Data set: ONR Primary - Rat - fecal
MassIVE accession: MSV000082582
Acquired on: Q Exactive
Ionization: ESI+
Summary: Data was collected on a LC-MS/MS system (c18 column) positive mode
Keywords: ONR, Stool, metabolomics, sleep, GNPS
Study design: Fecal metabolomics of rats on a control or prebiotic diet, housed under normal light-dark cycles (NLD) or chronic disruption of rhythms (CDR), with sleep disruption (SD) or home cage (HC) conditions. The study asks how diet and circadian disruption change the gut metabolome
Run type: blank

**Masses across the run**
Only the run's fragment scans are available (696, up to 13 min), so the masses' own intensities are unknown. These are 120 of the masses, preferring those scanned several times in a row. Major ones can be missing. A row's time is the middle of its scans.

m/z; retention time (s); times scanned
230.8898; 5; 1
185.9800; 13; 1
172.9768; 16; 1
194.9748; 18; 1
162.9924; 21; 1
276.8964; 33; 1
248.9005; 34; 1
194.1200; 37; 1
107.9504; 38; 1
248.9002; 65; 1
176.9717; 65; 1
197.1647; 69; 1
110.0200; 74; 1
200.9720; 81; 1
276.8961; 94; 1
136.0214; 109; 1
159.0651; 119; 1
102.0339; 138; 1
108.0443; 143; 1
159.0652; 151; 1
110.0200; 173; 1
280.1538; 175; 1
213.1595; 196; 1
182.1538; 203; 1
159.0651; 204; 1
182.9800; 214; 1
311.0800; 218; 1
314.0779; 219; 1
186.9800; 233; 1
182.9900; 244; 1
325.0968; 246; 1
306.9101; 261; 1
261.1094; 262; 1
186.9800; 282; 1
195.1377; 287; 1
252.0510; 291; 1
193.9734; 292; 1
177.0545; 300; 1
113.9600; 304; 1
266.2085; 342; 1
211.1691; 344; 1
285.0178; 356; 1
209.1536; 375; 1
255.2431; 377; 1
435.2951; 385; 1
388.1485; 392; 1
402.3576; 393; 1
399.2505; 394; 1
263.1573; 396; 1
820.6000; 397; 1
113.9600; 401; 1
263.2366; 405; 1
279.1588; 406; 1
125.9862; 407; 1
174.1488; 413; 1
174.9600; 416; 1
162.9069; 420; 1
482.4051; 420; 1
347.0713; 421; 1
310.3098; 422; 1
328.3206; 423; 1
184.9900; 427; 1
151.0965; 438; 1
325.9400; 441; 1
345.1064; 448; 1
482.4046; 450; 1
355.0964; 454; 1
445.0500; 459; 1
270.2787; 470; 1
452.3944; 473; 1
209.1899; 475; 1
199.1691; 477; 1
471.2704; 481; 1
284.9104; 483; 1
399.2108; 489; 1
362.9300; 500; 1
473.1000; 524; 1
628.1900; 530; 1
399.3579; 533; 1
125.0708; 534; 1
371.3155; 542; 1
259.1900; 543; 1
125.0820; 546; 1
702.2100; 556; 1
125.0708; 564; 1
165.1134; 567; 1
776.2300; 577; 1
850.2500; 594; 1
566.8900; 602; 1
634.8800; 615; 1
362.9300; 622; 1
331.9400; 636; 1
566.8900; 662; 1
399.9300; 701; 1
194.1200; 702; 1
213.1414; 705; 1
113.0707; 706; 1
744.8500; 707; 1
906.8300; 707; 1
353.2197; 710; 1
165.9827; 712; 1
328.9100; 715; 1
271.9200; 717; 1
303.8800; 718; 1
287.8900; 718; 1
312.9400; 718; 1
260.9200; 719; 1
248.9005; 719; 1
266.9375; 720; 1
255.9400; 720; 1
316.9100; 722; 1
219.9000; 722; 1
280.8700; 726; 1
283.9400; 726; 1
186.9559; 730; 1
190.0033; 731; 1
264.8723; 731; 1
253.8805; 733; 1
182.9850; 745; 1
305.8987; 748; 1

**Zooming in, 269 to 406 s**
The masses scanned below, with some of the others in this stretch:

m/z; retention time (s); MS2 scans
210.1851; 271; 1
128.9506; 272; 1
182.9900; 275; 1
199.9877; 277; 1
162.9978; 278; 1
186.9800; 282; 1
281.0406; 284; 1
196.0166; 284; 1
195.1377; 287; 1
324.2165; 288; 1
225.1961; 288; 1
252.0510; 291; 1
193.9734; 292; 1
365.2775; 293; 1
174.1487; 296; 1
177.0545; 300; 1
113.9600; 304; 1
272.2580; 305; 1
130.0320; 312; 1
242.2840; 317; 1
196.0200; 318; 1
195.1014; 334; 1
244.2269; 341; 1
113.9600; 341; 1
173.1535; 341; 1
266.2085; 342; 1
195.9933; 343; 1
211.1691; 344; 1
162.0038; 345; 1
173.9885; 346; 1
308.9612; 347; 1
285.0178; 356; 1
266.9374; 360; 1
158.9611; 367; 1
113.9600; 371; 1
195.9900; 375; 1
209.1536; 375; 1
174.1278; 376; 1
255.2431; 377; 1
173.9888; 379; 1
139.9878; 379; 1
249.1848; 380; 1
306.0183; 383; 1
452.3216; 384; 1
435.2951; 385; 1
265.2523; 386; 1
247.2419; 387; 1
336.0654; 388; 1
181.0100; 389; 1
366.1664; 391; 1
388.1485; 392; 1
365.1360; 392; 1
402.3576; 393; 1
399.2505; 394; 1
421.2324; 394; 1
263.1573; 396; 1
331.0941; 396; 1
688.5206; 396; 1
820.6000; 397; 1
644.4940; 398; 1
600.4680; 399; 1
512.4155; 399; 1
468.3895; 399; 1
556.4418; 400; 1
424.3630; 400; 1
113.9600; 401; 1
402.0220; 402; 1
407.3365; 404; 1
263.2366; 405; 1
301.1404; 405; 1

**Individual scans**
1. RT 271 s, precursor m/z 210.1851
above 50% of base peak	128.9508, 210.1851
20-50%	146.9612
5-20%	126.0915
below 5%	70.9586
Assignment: Likely inorganic or metal-containing ion. Confidence 0.80.

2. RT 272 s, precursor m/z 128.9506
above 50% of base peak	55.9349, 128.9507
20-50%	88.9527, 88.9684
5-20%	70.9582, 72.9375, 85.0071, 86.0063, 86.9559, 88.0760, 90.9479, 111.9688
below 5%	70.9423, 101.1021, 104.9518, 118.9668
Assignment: Likely inorganic or metal-containing ion. Confidence 0.80.

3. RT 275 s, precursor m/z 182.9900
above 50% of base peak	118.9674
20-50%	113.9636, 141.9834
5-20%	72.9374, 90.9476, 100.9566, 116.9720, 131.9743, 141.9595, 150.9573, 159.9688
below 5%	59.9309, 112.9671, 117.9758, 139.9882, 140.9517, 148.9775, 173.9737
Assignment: Likely inorganic or metal-containing ion. Confidence 0.80.

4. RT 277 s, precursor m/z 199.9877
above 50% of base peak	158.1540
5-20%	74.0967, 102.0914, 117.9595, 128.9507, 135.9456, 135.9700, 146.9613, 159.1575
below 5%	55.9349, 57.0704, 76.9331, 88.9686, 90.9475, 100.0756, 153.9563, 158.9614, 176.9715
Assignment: Likely inorganic or metal-containing ion. Confidence 0.80.

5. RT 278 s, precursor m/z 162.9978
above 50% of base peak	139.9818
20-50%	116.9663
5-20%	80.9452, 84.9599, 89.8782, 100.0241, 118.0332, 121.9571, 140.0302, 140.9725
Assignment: Likely inorganic or metal-containing ion. Confidence 0.80.

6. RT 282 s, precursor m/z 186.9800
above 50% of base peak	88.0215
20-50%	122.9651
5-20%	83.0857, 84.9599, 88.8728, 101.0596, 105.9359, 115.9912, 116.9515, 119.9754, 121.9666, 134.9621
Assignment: Likely inorganic or metal-containing ion. A better scan would help confirm this. Confidence 0.73.

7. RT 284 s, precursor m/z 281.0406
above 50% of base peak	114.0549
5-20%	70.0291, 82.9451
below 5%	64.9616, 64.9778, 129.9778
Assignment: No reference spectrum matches. Formula candidates: C12H13N2O2S2+, score 0.49; C11H9N2O7+, score 0.37.

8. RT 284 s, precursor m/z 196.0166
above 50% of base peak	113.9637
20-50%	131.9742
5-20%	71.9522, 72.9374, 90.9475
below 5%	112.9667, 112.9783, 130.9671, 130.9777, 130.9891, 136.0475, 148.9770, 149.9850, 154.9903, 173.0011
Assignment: Likely inorganic or metal-containing ion. Confidence 0.80.

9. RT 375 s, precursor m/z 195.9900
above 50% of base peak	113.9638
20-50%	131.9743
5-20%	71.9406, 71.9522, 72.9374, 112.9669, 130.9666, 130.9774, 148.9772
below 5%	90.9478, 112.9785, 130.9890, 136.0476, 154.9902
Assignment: Likely inorganic or metal-containing ion. Confidence 0.80.

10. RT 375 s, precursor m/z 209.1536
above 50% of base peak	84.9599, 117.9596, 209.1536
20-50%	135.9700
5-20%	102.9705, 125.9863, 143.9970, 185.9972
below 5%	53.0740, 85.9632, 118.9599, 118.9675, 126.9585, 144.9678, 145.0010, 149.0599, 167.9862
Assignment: The ion is C13H21O2+. A better scan would help confirm this. Some main peaks are unassigned, so the spectrum may be mixed.

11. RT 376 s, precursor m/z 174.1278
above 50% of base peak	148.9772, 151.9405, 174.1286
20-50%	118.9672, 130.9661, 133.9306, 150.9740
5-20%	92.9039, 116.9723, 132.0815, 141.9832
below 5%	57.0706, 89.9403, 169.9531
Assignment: Likely inorganic or metal-containing ion. Confidence 0.80.

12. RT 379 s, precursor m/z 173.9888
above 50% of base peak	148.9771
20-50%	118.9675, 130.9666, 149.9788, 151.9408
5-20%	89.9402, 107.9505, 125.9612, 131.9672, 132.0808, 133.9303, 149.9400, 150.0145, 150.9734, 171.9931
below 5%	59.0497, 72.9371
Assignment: Likely inorganic or metal-containing ion. Confidence 0.80.

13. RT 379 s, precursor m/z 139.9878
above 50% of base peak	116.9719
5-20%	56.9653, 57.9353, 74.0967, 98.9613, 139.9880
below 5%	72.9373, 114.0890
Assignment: Likely inorganic or metal-containing ion. A better scan would help confirm this. Confidence 0.78.

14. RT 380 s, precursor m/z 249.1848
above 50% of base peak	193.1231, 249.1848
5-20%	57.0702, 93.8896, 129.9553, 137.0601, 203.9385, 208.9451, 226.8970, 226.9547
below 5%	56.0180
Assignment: C16H25O2+; most likely C16H24O2 as [M+H]+. No structure assigned. A better scan would help confirm this. Confidence 0.82.
Candidates for C16H24O2 [M+H]+, with the chance of each:
3',5'-Bis(tert-butyl)-4'-hydroxyacetophenone, CC(=O)c1cc(C(C)(C)C)c(O)c(C(C)(C)C)c1 (0.44)
4-tert-butyl-3-methoxy-2-(3-methylbut-2-enyl)phenol, COc1c(C(C)(C)C)ccc(O)c1CC=C(C)C (0.18)
something else (0.38)
Peak assignments:
249.1848 C16H25O2+ (precursor)
193.1231 C12H17O2+ (loss of C4H8)
137.0601 C8H9O2+ (loss of C8H16)
57.0702 C4H9+ (loss of C12H16O2)

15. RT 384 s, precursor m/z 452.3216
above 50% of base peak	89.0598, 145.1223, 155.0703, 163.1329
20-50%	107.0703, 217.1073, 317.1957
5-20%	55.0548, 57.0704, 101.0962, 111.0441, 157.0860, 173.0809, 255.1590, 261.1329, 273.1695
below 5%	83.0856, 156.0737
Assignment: Likely Bis[2-(2-butoxyethoxy)ethyl] hexandioate, CCCCOCCOCCOC(=O)CCCCC(=O)OCCOCCOCCCC (C22H42O8, [M+NH4]+). Confidence 0.71.
Candidates for C22H42O8 [M+NH4]+, with the chance of each:
Bis[2-(2-butoxyethoxy)ethyl] hexandioate, CCCCOCCOCCOC(=O)CCCCC(=O)OCCOCCOCCCC (0.71)
bis[2-(2-butoxyethoxy)ethyl] 2-propylpropanedioate, CCCCOCCOCCOC(=O)C(CCC)C(=O)OCCOCCOCCCC (0.03)
something else (0.26)
Peak assignments:
217.1073 C10H17O5+
173.0809 C8H13O4+
163.1329 C8H19O3+ (piece *OCCOCCOCCCC)
157.0860 C8H13O3+
155.0703 C8H11O3+
145.1223 C8H17O2+ (piece *CCOCCOCCCC)
111.0441 C6H7O2+
107.0703 C4H11O3+
101.0962 C6H13O+ (piece *CCOCCCC)
89.0598 C4H9O2+
83.0856 C6H11+
57.0704 C4H9+ (piece *CCCC)
55.0548 C4H7+

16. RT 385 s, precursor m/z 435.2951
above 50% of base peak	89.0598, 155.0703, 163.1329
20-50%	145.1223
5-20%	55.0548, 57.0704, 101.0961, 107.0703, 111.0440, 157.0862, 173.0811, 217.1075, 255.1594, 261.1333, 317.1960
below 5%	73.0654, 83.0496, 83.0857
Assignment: Appears at about the same time as scan 15, and together they fit one molecule, C22H42O8, as [M+NH4]+ there and [M+H]+ here. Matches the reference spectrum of Bis[2-(2-butoxyethoxy)ethyl] hexandioate. Formula C22H42O8, ion [M+H]+, structure CCCCOCCOCCOC(=O)CCCCC(=O)OCCOCCOCCCC. Stereochemistry is not determined.
Peak assignments:
317.1960 C16H29O6+ (piece *CCOC(=O)CCCCC(=O)OCCOCCOCCCC)
261.1333 C12H21O6+ (loss of C10H22O2)
217.1075 C10H17O5+
173.0811 C8H13O4+
163.1329 C8H19O3+ (piece *OCCOCCOCCCC)
157.0862 C8H13O3+
155.0703 C8H11O3+
145.1223 C8H17O2+ (piece *CCOCCOCCCC)
111.0440 C6H7O2+
107.0703 C4H11O3+
101.0961 C6H13O+ (piece *CCOCCCC)
89.0598 C4H9O2+
83.0857 C6H11+
83.0496 C5H7O+
73.0654 C4H9O+ (piece *OCCCC)
57.0704 C4H9+ (piece *CCCC)
55.0548 C4H7+

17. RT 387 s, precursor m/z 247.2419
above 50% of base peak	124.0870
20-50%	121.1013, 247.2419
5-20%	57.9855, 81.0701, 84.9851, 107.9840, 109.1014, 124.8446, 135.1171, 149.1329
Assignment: The ion is C18H31+. A better scan would help confirm this. Some main peaks are unassigned, so the spectrum may be mixed.

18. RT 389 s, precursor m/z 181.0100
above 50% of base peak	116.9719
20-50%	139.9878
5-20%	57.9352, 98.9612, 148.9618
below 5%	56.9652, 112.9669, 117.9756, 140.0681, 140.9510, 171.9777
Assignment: Likely inorganic or metal-containing ion. Confidence 0.80.

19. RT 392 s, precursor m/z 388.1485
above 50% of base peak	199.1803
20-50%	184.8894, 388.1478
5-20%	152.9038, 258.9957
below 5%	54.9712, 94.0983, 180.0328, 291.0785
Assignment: C18H27N3NaOS2+; most likely C18H27N3OS2 as [M+Na]+. No structure assigned. Confidence 0.90. Class: Benzothiazoles. This ion alone may not settle the call.
Peak assignments:
388.1478 C18H27N3NaOS2+ (precursor)
199.1803 C11H23N2O+ (loss of C7H4NNaS2)

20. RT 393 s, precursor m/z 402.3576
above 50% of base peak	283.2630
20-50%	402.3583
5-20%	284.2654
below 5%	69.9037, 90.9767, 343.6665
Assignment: Best ion formula, uncertain: C23H48NO4+. Confidence 0.69.
Peak assignments:
402.3583 C23H48NO4+ (precursor)
283.2630 C18H35O2+ (loss of C5H13NO2)

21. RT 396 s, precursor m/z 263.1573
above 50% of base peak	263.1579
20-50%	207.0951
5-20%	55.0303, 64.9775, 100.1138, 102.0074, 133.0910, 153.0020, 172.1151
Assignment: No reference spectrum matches. Formula candidates: C15H23N2S+, score 0.18. Losses from the precursor: C4H8 to 207.0951.

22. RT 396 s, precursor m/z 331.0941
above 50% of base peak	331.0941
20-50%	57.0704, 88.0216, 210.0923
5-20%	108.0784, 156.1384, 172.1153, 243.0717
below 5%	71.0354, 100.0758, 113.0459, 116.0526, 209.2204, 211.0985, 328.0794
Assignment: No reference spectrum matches. No confident formula.

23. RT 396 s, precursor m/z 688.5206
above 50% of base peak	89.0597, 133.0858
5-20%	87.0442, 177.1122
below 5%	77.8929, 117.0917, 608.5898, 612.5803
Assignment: C34H74NO12+; most likely C34H70O12 as [M+NH4]+. No structure assigned. Confidence 0.87. Class: Organooxygen compounds.
Candidates for C34H70O12 [M+NH4]+, with the chance of each:
CCCCCCCCCCCCOCCOCCOCCOCCOCCOCCOCCOCCOCCOCCOCCO (0.36)
CCCCCCCCCCC(C)OCCOCCOCCOCCOCCOCCOCCOCCOCCOCCOCCO (in silico) (0.04)
something else (0.60)
Peak assignments:
177.1122 C8H17O4+
133.0858 C6H13O3+
89.0597 C4H9O2+
87.0442 C4H7O2+

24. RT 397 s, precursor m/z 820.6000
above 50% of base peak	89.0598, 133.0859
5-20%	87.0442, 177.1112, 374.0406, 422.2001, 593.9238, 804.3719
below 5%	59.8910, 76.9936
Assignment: [M+NH4]+ of C40H82O15; a weak lead is CCCCCCCCCCCCOCCOCCOCCOCCOCCOCCOCCOCCOCCOCCOCCOCCOCCOCCO or something close to it. Confidence 0.52. Class: Organooxygen compounds.
Peak assignments:
177.1112 C8H17O4+
133.0859 C6H13O3+
89.0598 C4H9O2+
87.0442 C4H7O2+

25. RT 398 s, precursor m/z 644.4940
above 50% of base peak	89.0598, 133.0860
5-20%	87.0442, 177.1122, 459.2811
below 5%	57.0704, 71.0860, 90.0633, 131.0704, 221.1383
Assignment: C32H70NO11+; most likely C32H66O11 as [M+NH4]+. No structure assigned. Confidence 0.90. Class: Organooxygen compounds.
Candidates for C32H66O11 [M+NH4]+, with the chance of each:
CCCCCCCCCCCCOCCOCCOCCOCCOCCOCCOCCOCCOCCOCCO (0.37)
CC(C)CC(C)CC(CC(C)C)OCCOCCOCCOCCOCCOCCOCCOCCOCCOCCO (0.06)
CCCCCCCCCCC(C)OCCOCCOCCOCCOCCOCCOCCOCCOCCOCCO (in silico) (0.04)
something else (0.53)
Peak assignments:
459.2811 C20H43O11+ (loss of C12H27N)
177.1122 C8H17O4+
133.0860 C6H13O3+
89.0598 C4H9O2+
87.0442 C4H7O2+

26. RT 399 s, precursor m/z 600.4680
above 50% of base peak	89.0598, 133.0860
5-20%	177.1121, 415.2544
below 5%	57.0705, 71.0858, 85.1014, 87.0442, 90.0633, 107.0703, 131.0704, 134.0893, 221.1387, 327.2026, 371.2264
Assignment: [M+NH4]+ of C30H62O10; probably Polidocanol, CCCCCCCCCCCCOCCOCCOCCOCCOCCOCCOCCOCCOCCO or a near isomer. Confidence 0.86. Class: Organooxygen compounds.
Peak assignments:
415.2544 C18H39O10+ (loss of C12H27N)
177.1121 C8H17O4+
133.0860 C6H13O3+
89.0598 C4H9O2+
87.0442 C4H7O2+

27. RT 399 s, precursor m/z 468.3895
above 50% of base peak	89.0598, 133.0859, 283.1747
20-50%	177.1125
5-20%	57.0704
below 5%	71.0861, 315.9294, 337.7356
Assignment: C24H54NO7+; most likely C24H50O7 as [M+NH4]+. No structure assigned. Confidence 0.89. Class: Organooxygen compounds.
Candidates for C24H50O7 [M+NH4]+, with the chance of each:
Hexaethylene glycol monododecyl ether, CCCCCCCCCCCCOCCOCCOCCOCCOCCOCCO (0.15)
CCCCCCCCCCC(C)OCCOCCOCCOCCOCCOCCO (in silico) (0.05)
CCCCCCCC(CCCC)OCCOCCOCCOCCOCCOCCO (0.04)
something else (0.76)
Peak assignments:
283.1747 C12H27O7+ (loss of C12H27N)
57.0704 C4H9+

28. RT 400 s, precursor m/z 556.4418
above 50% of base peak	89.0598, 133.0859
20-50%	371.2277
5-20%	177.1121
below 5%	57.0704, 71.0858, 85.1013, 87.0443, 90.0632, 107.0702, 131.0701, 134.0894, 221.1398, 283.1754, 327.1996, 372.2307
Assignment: [M+NH4]+ of C28H58O9; probably Octaethylene glycol monododecyl ether, CCCCCCCCCCCCOCCOCCOCCOCCOCCOCCOCCOCCO or a near isomer. Confidence 0.74.
Peak assignments:
371.2277 C16H35O9+ (loss of C12H27N)
177.1121 C8H17O4+
133.0859 C6H13O3+
89.0598 C4H9O2+

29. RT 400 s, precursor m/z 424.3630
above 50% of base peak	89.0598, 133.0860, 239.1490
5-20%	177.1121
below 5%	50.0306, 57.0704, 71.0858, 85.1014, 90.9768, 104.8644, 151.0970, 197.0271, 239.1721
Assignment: [M+NH4]+ of C22H46O6; probably Laureth-5, CCCCCCCCCCCCOCCOCCOCCOCCOCCO or a near isomer. Confidence 0.77. Class: Organooxygen compounds.
Candidates for C22H46O6 [M+NH4]+, with the chance of each:
Laureth-5, CCCCCCCCCCCCOCCOCCOCCOCCOCCO (0.49)
CCCCCCCCCCC(C)OCCOCCOCCOCCOCCO (0.17)
CCCCCCCCCC(CC)OCCOCCOCCOCCOCCO (0.09)
CCCCCCCC(CCCC)OCCOCCOCCOCCOCCO (0.04)
something else (0.21)
Peak assignments:
239.1490 C10H23O6+ (loss of C12H27N)
57.0704 C4H9+

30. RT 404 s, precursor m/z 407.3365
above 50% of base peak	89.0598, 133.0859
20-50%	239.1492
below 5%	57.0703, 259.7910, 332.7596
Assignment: Appears at about the same time as scan 29, and together they fit one molecule, C22H46O6, as [M+NH4]+ there and [M+H]+ here. [M+H]+ of C22H46O6; probably Laureth-5, CCCCCCCCCCCCOCCOCCOCCOCCOCCO or a near isomer. Confidence 0.74.
Peak assignments:
239.1492 C10H23O6+ (loss of C12H24)
57.0703 C4H9+

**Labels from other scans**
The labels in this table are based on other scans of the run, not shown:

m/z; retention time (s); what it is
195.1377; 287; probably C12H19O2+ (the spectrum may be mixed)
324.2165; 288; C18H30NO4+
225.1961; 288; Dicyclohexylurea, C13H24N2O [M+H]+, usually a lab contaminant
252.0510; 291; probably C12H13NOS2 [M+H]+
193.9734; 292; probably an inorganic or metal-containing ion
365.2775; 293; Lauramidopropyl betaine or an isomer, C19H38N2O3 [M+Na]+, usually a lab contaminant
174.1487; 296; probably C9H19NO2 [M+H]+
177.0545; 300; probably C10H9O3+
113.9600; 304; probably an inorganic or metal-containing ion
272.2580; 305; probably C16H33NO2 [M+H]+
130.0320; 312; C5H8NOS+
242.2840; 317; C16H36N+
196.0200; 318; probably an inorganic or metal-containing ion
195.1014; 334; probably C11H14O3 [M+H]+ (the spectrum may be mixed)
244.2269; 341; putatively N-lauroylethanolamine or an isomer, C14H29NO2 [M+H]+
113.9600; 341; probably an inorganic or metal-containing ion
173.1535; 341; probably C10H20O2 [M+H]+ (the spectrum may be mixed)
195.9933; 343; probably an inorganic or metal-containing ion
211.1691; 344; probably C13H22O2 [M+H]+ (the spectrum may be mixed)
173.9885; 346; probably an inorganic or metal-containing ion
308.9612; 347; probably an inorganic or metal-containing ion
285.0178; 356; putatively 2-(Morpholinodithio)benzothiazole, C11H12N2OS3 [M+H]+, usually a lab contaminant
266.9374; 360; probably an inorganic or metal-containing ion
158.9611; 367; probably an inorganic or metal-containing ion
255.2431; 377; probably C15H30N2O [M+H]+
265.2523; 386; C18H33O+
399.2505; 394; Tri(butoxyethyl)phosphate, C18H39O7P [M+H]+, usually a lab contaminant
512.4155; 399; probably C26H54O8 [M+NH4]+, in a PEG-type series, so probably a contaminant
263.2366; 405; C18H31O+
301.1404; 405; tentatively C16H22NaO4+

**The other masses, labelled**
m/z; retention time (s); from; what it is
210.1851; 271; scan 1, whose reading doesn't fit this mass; unassigned
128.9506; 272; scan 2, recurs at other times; probably an inorganic or metal-containing ion (perhaps background, or a peak's tail)
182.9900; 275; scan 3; probably an inorganic or metal-containing ion
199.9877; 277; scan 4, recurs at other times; probably an inorganic or metal-containing ion (perhaps background, or a peak's tail)
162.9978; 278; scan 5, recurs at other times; probably an inorganic or metal-containing ion (perhaps background, or a peak's tail)
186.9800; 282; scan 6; probably an inorganic or metal-containing ion
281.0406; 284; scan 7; unassigned
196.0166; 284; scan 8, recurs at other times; probably an inorganic or metal-containing ion (perhaps background, or a peak's tail)
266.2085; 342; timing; probably [M+Na]+ of the molecule that gives 244.2269 (putatively N-lauroylethanolamine or an isomer)
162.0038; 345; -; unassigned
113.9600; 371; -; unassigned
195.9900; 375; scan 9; probably an inorganic or metal-containing ion
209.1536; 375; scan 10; probably C13H21O2+ (the spectrum may be mixed)
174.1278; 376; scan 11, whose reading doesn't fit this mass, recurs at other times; unassigned (perhaps background, or a peak's tail)
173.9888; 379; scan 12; probably an inorganic or metal-containing ion
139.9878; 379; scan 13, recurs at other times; probably an inorganic or metal-containing ion (perhaps background, or a peak's tail)
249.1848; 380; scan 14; probably C16H24O2 [M+H]+
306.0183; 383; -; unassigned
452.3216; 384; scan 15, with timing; probably [M+NH4]+ of the molecule that gives 435.2951 (putatively Bis[2-(2-butoxyethoxy)ethyl] hexandioate), usually a lab contaminant
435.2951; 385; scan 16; putatively Bis[2-(2-butoxyethoxy)ethyl] hexandioate, C22H42O8 [M+H]+, usually a lab contaminant
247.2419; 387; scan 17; probably C18H31+ (the spectrum may be mixed)
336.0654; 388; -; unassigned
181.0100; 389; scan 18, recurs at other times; probably an inorganic or metal-containing ion (perhaps background, or a peak's tail)
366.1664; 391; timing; probably [M+H]+ of the molecule that gives 388.1485 (C18H27N3OS2)
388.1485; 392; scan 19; probably C18H27N3OS2 [M+Na]+
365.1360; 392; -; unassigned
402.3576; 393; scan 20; tentatively C23H48NO4+
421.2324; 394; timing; probably [M+Na]+ of the molecule that gives 399.2505 (Tri(butoxyethyl)phosphate), usually a lab contaminant
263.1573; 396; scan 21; unassigned
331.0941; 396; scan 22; unassigned
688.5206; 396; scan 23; probably C34H70O12 [M+NH4]+, in a PEG-type series, so probably a contaminant
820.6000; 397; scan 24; tentatively CCCCCCCCCCCCOCCOCCOCCOCCOCCOCCOCCOCCOCCOCCOCCOCCOCCOCCO or an isomer, C40H82O15 [M+NH4]+, usually a lab contaminant
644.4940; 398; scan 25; probably C32H66O11 [M+NH4]+, in a PEG-type series, so probably a contaminant
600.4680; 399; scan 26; likely Polidocanol or an isomer, C30H62O10 [M+NH4]+, usually a lab contaminant
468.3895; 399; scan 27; probably C24H50O7 [M+NH4]+, in a PEG-type series, so probably a contaminant
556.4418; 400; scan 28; likely Octaethylene glycol monododecyl ether or an isomer, C28H58O9 [M+NH4]+, usually a lab contaminant
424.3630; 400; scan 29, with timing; probably [M+NH4]+ of the molecule that gives 407.3365 (likely Laureth-5 or an isomer), usually a lab contaminant
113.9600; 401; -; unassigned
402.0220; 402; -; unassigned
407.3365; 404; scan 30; likely Laureth-5 or an isomer, C22H46O6 [M+H]+, usually a lab contaminant

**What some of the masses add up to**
- At 341 s, 2 masses probably come from one molecule, putatively N-lauroylethanolamine or an isomer (C14H29NO2): 244.2269 [M+H]+ and 266.2085 [M+Na]+.
- At 385 s, 2 masses probably come from one molecule, putatively Bis[2-(2-butoxyethoxy)ethyl] hexandioate (C22H42O8), usually a lab contaminant: 435.2951 [M+H]+ and 452.3216 [M+NH4]+.
- At 392 s, 2 masses probably come from one molecule, C18H27N3OS2: 388.1485 [M+Na]+ and 366.1664 [M+H]+.
- At 394 s, 2 masses probably come from one molecule, Tri(butoxyethyl)phosphate (C18H39O7P), usually a lab contaminant: 399.2505 [M+H]+ and 421.2324 [M+Na]+.
- At 404 s, 2 masses probably come from one molecule, likely Laureth-5 or an isomer (C22H46O6), usually a lab contaminant: 407.3365 [M+H]+ and 424.3630 [M+NH4]+.